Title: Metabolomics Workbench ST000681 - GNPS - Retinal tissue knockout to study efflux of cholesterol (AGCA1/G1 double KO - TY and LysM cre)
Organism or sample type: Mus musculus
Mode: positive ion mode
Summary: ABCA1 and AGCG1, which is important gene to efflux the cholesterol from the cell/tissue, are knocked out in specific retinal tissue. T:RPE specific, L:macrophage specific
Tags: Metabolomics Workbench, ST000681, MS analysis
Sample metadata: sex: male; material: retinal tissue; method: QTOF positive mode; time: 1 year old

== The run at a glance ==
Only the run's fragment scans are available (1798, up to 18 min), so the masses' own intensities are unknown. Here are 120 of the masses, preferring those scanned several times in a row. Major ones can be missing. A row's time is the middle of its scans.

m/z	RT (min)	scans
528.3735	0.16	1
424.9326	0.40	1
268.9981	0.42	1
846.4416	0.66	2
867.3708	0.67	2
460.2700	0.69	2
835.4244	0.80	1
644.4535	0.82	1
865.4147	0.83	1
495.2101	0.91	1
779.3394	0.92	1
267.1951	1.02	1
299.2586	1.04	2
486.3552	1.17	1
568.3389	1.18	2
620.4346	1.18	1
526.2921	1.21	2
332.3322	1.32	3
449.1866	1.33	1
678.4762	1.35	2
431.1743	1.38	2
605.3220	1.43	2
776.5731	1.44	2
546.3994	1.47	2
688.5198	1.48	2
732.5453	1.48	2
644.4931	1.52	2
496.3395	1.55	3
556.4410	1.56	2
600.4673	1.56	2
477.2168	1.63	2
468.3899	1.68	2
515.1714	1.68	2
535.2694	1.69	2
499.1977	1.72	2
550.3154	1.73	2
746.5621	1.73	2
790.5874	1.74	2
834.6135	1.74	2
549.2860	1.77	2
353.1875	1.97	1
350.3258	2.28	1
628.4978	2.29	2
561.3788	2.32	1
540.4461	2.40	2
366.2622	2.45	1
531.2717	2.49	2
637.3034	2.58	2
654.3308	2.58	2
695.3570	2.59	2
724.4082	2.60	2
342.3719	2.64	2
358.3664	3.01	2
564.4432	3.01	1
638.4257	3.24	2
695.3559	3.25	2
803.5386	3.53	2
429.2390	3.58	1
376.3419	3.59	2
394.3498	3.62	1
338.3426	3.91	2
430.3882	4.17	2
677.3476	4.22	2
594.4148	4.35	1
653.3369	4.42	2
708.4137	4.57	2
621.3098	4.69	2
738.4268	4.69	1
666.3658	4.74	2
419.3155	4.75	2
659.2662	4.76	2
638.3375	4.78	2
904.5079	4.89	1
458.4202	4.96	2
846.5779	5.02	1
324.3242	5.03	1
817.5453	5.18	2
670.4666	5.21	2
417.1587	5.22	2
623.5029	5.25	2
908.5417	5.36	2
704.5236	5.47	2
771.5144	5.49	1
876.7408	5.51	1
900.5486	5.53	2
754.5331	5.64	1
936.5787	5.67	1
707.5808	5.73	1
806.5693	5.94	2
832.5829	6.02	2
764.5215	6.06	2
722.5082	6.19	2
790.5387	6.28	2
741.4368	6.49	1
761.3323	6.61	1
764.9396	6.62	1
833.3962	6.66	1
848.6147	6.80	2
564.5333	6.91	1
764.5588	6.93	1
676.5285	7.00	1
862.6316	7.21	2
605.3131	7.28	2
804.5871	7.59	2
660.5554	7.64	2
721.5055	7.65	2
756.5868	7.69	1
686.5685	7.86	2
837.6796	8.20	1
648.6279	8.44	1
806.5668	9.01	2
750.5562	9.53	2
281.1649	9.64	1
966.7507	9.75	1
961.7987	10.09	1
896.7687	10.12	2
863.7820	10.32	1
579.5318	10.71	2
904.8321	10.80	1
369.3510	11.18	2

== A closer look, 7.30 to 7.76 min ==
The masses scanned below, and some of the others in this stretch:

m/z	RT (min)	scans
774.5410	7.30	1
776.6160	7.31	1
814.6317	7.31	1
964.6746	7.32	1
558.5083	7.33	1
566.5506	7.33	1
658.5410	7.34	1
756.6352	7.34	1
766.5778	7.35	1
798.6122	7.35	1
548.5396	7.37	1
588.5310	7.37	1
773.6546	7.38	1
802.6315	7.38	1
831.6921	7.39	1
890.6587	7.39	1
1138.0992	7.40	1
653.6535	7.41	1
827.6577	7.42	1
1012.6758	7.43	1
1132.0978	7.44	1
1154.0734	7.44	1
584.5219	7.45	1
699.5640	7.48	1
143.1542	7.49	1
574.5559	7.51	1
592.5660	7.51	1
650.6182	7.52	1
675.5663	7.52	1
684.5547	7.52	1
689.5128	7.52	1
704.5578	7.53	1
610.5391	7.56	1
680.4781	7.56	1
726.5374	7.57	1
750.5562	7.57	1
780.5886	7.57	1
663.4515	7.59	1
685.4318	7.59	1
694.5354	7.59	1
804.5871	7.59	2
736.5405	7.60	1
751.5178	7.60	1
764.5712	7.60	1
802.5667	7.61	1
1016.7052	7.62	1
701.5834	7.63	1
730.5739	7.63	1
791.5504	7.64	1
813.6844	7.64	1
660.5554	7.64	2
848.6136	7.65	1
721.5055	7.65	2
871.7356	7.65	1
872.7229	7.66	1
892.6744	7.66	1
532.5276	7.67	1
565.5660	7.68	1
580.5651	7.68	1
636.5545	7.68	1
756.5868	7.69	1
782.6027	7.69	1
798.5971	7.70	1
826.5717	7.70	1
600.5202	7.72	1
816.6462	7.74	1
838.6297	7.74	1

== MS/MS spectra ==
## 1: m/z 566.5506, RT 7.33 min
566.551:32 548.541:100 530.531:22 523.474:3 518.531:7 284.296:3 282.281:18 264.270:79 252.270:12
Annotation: Cer 18:1;O2/18:0, C36H71NO3, [M+H]+; ceramide by its class-specific fragments.

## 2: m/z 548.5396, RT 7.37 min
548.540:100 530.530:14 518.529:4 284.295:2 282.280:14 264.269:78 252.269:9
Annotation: Elutes with scan 1, and the two masses fit one molecule, C36H71NO3, as [M+H]+ there and [M+H-H2O]+ here. So this ion is probably C36H70NO2+.

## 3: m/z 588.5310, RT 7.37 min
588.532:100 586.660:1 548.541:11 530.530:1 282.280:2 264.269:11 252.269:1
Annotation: Appears at about the same time as scan 1, and the two masses fit one molecule, C36H71NO3, as [M+H]+ there and [M+Na]+ here. So this ion is probably C36H71NNaO3+.

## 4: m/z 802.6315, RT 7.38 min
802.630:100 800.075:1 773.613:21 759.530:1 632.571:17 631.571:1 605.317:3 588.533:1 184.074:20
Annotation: [M+H]+ of PC 37:1, C45H88NO8P (rule-based lipid annotation).

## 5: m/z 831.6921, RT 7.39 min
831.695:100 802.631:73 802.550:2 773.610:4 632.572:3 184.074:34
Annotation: Best ion formula, uncertain: C47H96N2O7P+. A better scan would help confirm this.

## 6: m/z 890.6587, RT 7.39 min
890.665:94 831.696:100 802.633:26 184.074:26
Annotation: Best ion formula, uncertain: C52H93NO8P+.

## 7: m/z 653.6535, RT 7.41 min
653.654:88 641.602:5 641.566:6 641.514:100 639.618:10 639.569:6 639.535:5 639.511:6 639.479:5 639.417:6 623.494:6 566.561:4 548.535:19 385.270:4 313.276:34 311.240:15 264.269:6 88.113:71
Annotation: Likely inorganic or metal-containing ion. A better scan would help confirm this. (p = 0.77)

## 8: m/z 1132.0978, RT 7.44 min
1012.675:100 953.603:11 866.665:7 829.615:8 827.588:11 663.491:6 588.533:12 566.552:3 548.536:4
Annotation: Best ion formula, uncertain: C72H143N2O6+. This ion alone may not settle the call. Much of the strong signal is not assigned to this ion.

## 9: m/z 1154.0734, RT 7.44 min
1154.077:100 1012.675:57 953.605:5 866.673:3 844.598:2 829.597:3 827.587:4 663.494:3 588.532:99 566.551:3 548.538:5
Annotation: Best ion formula, uncertain: C72H142N2NaO6+. This ion alone may not settle the call. Much of the strong signal is not assigned to this ion.

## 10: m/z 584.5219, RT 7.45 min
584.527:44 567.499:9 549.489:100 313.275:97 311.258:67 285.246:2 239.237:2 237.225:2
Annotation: Lipid: DG 16:0_16:1 (C35H66O5, [M+NH4]+).

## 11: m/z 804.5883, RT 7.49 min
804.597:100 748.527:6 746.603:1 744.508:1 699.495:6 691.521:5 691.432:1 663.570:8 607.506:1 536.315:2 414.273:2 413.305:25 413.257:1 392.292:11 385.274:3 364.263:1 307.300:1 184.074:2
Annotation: Ion formula C47H83NO7P+; adduct and structure open. (p = 0.98)

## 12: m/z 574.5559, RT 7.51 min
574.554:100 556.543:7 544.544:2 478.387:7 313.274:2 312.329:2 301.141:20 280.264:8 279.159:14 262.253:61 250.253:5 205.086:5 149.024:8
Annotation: A weak lead: Cer 38:2;O2, C38H73NO3, [M+H-H2O]+. (p = 0.67)

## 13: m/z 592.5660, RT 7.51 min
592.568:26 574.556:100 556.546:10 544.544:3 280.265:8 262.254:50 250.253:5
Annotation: Ion formula C38H74NO3+; adduct and structure open. (p = 1.00)

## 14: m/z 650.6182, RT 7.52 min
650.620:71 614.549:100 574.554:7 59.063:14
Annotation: Likely inorganic or metal-containing ion. (p = 0.80)

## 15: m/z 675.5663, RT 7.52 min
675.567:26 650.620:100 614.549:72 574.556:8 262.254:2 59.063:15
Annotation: Likely inorganic or metal-containing ion. (p = 0.80)

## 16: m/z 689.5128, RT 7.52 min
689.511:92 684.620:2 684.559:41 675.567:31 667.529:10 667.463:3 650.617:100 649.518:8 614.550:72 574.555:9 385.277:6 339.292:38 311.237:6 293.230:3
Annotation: Ion formula C43H70NaO5+; adduct and structure open. This ion alone may not settle the call. Much of the strong signal is not assigned to this ion.

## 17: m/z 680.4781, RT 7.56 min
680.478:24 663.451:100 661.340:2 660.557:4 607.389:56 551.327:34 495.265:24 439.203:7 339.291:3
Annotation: Tentatively Tris(2,4-di-tert-butylphenyl)phosphate, CC(C)(C)c1ccc(OP(=O)(Oc2ccc(C(C)(C)C)cc2C(C)(C)C)Oc2ccc(C(C)(C)C)cc2C(C)(C)C)c(C(C)(C)C)c1 (C42H63O4P, [M+NH4]+). (p = 0.62). Likely class: Organic phosphoric acids and derivatives.
Possible structures for C42H63O4P [M+NH4]+ (probability):
- Tris(2,4-di-tert-butylphenyl)phosphate, CC(C)(C)c1ccc(OP(=O)(Oc2ccc(C(C)(C)C)cc2C(C)(C)C)Oc2ccc(C(C)(C)C)cc2C(C)(C)C)c(C(C)(C)C)c1 (0.62)
- tris(3,5-ditert-butylphenyl) phosphate, CC(C)(C)c1cc(OP(=O)(Oc2cc(C(C)(C)C)cc(C(C)(C)C)c2)Oc2cc(C(C)(C)C)cc(C(C)(C)C)c2)cc(C(C)(C)C)c1 (0.04)
- other (0.34)

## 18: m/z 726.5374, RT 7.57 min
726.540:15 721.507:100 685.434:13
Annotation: Best ion formula, uncertain: C41H77NO7P+. A better scan would help confirm this. Much of the strong signal is not assigned to this ion.

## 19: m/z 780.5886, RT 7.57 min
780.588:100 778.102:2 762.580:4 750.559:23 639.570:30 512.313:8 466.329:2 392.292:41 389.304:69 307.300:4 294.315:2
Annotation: A weak lead: PE O-40:5, C45H82NO7P, [M+H]+. (p = 0.52)

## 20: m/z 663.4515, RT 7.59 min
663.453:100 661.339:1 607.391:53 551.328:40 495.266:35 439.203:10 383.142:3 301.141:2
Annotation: Elutes with scan 17, and together they fit one molecule, C42H63O4P, as [M+NH4]+ there and [M+H]+ here. Tris(2,4-di-tert-butylphenyl)phosphate, C42H63O4P, [M+H]+, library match (level 2). SMILES CC(C)(C)c1cc(C(C)(C)C)ccc1OP(=O)(Oc1ccc(C(C)(C)C)cc1C(C)(C)C)Oc1ccc(C(C)(C)C)cc1C(C)(C)C

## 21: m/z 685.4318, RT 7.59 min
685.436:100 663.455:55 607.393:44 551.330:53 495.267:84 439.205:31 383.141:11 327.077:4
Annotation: Elutes with scan 20, and the two masses fit one molecule, C42H63O4P, as [M+H]+ there and [M+Na]+ here. Tentatively Tris(2,4-di-tert-butylphenyl)phosphate, CC(C)(C)c1ccc(OP(=O)(Oc2ccc(C(C)(C)C)cc2C(C)(C)C)Oc2ccc(C(C)(C)C)cc2C(C)(C)C)c(C(C)(C)C)c1 (C42H63O4P, [M+Na]+). (p = 0.63).
Possible structures for C42H63O4P [M+Na]+ (probability):
- Tris(2,4-di-tert-butylphenyl)phosphate, CC(C)(C)c1ccc(OP(=O)(Oc2ccc(C(C)(C)C)cc2C(C)(C)C)Oc2ccc(C(C)(C)C)cc2C(C)(C)C)c(C(C)(C)C)c1 (0.63)
- tris(3,5-ditert-butylphenyl) phosphate, CC(C)(C)c1cc(OP(=O)(Oc2cc(C(C)(C)C)cc(C(C)(C)C)c2)Oc2cc(C(C)(C)C)cc(C(C)(C)C)c2)cc(C(C)(C)C)c1 (0.05)
- other (0.32)

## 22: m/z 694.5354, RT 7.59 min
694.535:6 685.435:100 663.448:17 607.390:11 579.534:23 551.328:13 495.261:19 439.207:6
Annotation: Best ion formula, uncertain: C37H77NO8P+. A better scan would help confirm this. Much of the strong signal is not assigned to this ion.

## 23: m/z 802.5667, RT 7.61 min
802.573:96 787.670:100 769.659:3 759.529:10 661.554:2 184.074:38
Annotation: Elutes with scan 19, and together they fit one molecule, C45H82NO7P, as [M+H]+ there and [M+Na]+ here. The ion is then C45H82NNaO7P+.

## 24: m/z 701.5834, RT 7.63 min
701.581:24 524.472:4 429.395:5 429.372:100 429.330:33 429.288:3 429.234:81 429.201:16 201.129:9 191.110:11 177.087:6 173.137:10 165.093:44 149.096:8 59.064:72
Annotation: Ion formula C43H77N2O5+; adduct and structure open. This ion alone may not settle the call.

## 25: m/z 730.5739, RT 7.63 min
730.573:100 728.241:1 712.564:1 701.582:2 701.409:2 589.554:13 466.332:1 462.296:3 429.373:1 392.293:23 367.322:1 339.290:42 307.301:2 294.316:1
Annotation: A weak lead: PE O-36:2, C41H80NO7P, [M+H]+. (p = 0.55)

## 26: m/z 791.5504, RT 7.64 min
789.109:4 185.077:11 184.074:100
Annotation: A weak lead: PS 35:2, C41H76NO10P, [M+NH4]+. (p = 0.60)

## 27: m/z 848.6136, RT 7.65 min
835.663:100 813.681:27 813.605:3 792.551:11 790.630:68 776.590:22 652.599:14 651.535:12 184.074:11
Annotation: Best ion formula, uncertain: C49H87NO8P+. A better scan would help confirm this.

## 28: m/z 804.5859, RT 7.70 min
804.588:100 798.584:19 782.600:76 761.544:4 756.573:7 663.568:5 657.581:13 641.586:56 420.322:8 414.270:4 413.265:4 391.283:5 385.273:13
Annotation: Best ion formula, uncertain: C45H84NNaO7P+.

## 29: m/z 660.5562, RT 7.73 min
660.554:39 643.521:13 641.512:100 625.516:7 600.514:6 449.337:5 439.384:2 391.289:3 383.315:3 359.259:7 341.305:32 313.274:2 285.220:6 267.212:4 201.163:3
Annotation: [M+NH4]+ of DG 18:0_20:5, C41H70O5 (rule-based lipid annotation).

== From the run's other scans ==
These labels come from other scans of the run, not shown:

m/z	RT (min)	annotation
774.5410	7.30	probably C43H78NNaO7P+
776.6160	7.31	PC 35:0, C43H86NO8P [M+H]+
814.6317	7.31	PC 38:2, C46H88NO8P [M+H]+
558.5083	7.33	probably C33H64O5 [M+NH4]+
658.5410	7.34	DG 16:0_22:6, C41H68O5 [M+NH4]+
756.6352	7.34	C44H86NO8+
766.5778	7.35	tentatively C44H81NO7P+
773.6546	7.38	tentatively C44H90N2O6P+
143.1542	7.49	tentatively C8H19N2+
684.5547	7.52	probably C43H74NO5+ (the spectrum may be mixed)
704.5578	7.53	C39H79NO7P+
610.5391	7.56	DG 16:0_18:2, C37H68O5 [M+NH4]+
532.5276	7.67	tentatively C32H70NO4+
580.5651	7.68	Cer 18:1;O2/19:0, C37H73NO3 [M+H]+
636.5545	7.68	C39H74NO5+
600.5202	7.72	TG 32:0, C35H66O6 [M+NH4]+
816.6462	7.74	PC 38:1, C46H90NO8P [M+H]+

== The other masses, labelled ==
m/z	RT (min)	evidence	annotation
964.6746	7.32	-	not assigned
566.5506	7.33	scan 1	Cer 18:1;O2/18:0, C36H71NO3 [M+H]+
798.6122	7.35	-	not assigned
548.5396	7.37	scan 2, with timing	probably [M+H-H2O]+ of the molecule that gives 566.5506 (Cer 18:1;O2/18:0)
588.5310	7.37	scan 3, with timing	probably [M+Na]+ of the molecule that gives 566.5506 (Cer 18:1;O2/18:0)
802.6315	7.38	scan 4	PC 37:1, C45H88NO8P [M+H]+
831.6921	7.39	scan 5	tentatively C47H96N2O7P+
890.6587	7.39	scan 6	tentatively C52H93NO8P+
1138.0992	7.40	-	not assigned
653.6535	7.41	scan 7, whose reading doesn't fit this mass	not assigned
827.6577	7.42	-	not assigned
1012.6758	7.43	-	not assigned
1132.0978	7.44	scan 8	tentatively C72H143N2O6+ (the spectrum may be mixed)
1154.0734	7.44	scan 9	tentatively C72H142N2NaO6+ (the spectrum may be mixed)
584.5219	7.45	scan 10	DG 16:0_16:1, C35H66O5 [M+NH4]+
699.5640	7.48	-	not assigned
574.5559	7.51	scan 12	tentatively Cer 38:2;O2, C38H73NO3 [M+H-H2O]+
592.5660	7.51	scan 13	C38H74NO3+
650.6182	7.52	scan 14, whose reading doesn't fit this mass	not assigned
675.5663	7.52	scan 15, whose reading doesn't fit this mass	not assigned
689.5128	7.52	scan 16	probably C43H70NaO5+ (the spectrum may be mixed)
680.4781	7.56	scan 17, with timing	probably [M+NH4]+ of the molecule that gives 663.4515 (putatively Tris(2,4-di-tert-butylphenyl)phosphate), usually a lab contaminant
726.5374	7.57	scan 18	tentatively C41H77NO7P+ (the spectrum may be mixed)
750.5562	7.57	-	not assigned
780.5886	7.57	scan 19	tentatively PE O-40:5, C45H82NO7P [M+H]+
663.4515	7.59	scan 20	putatively Tris(2,4-di-tert-butylphenyl)phosphate, C42H63O4P [M+H]+, usually a lab contaminant
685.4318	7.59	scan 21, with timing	probably [M+Na]+ of the molecule that gives 663.4515 (putatively Tris(2,4-di-tert-butylphenyl)phosphate), usually a lab contaminant
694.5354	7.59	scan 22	tentatively C37H77NO8P+ (the spectrum may be mixed)
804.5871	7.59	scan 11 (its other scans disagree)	C47H83NO7P+
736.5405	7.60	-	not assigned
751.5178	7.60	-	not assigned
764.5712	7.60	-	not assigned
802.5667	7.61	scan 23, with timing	probably [M+Na]+ of the molecule that gives 780.5886 (tentatively PE O-40:5)
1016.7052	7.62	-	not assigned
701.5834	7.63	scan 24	probably C43H77N2O5+
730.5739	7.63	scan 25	tentatively PE O-36:2, C41H80NO7P [M+H]+
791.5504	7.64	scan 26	tentatively PS 35:2, C41H76NO10P [M+NH4]+
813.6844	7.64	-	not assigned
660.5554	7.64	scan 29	DG 18:0_20:5, C41H70O5 [M+NH4]+
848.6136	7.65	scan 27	tentatively C49H87NO8P+
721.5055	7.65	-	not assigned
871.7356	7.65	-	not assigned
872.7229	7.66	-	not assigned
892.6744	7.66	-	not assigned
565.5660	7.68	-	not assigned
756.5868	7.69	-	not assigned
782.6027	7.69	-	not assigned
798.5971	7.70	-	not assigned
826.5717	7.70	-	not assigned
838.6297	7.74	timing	probably [M+Na]+ of the molecule that gives 816.6462 (PC 38:1)

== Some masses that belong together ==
- At 7.33 min, 3 masses probably come from one molecule, Cer 18:1;O2/18:0 (C36H71NO3): 566.5506 [M+H]+, 588.5310 [M+Na]+ and 548.5396 [M+H-H2O]+.
- At 7.57 min, 2 masses probably come from one molecule, tentatively PE O-40:5 (C45H82NO7P): 780.5886 [M+H]+ and 802.5667 [M+Na]+.
- At 7.59 min, 3 masses probably come from one molecule, putatively Tris(2,4-di-tert-butylphenyl)phosphate (C42H63O4P), usually a lab contaminant: 663.4515 [M+H]+, 685.4318 [M+Na]+ and 680.4781 [M+NH4]+.
- At 7.74 min, 2 masses probably come from one molecule, PC 38:1 (C46H90NO8P): 816.6462 [M+H]+ and 838.6297 [M+Na]+.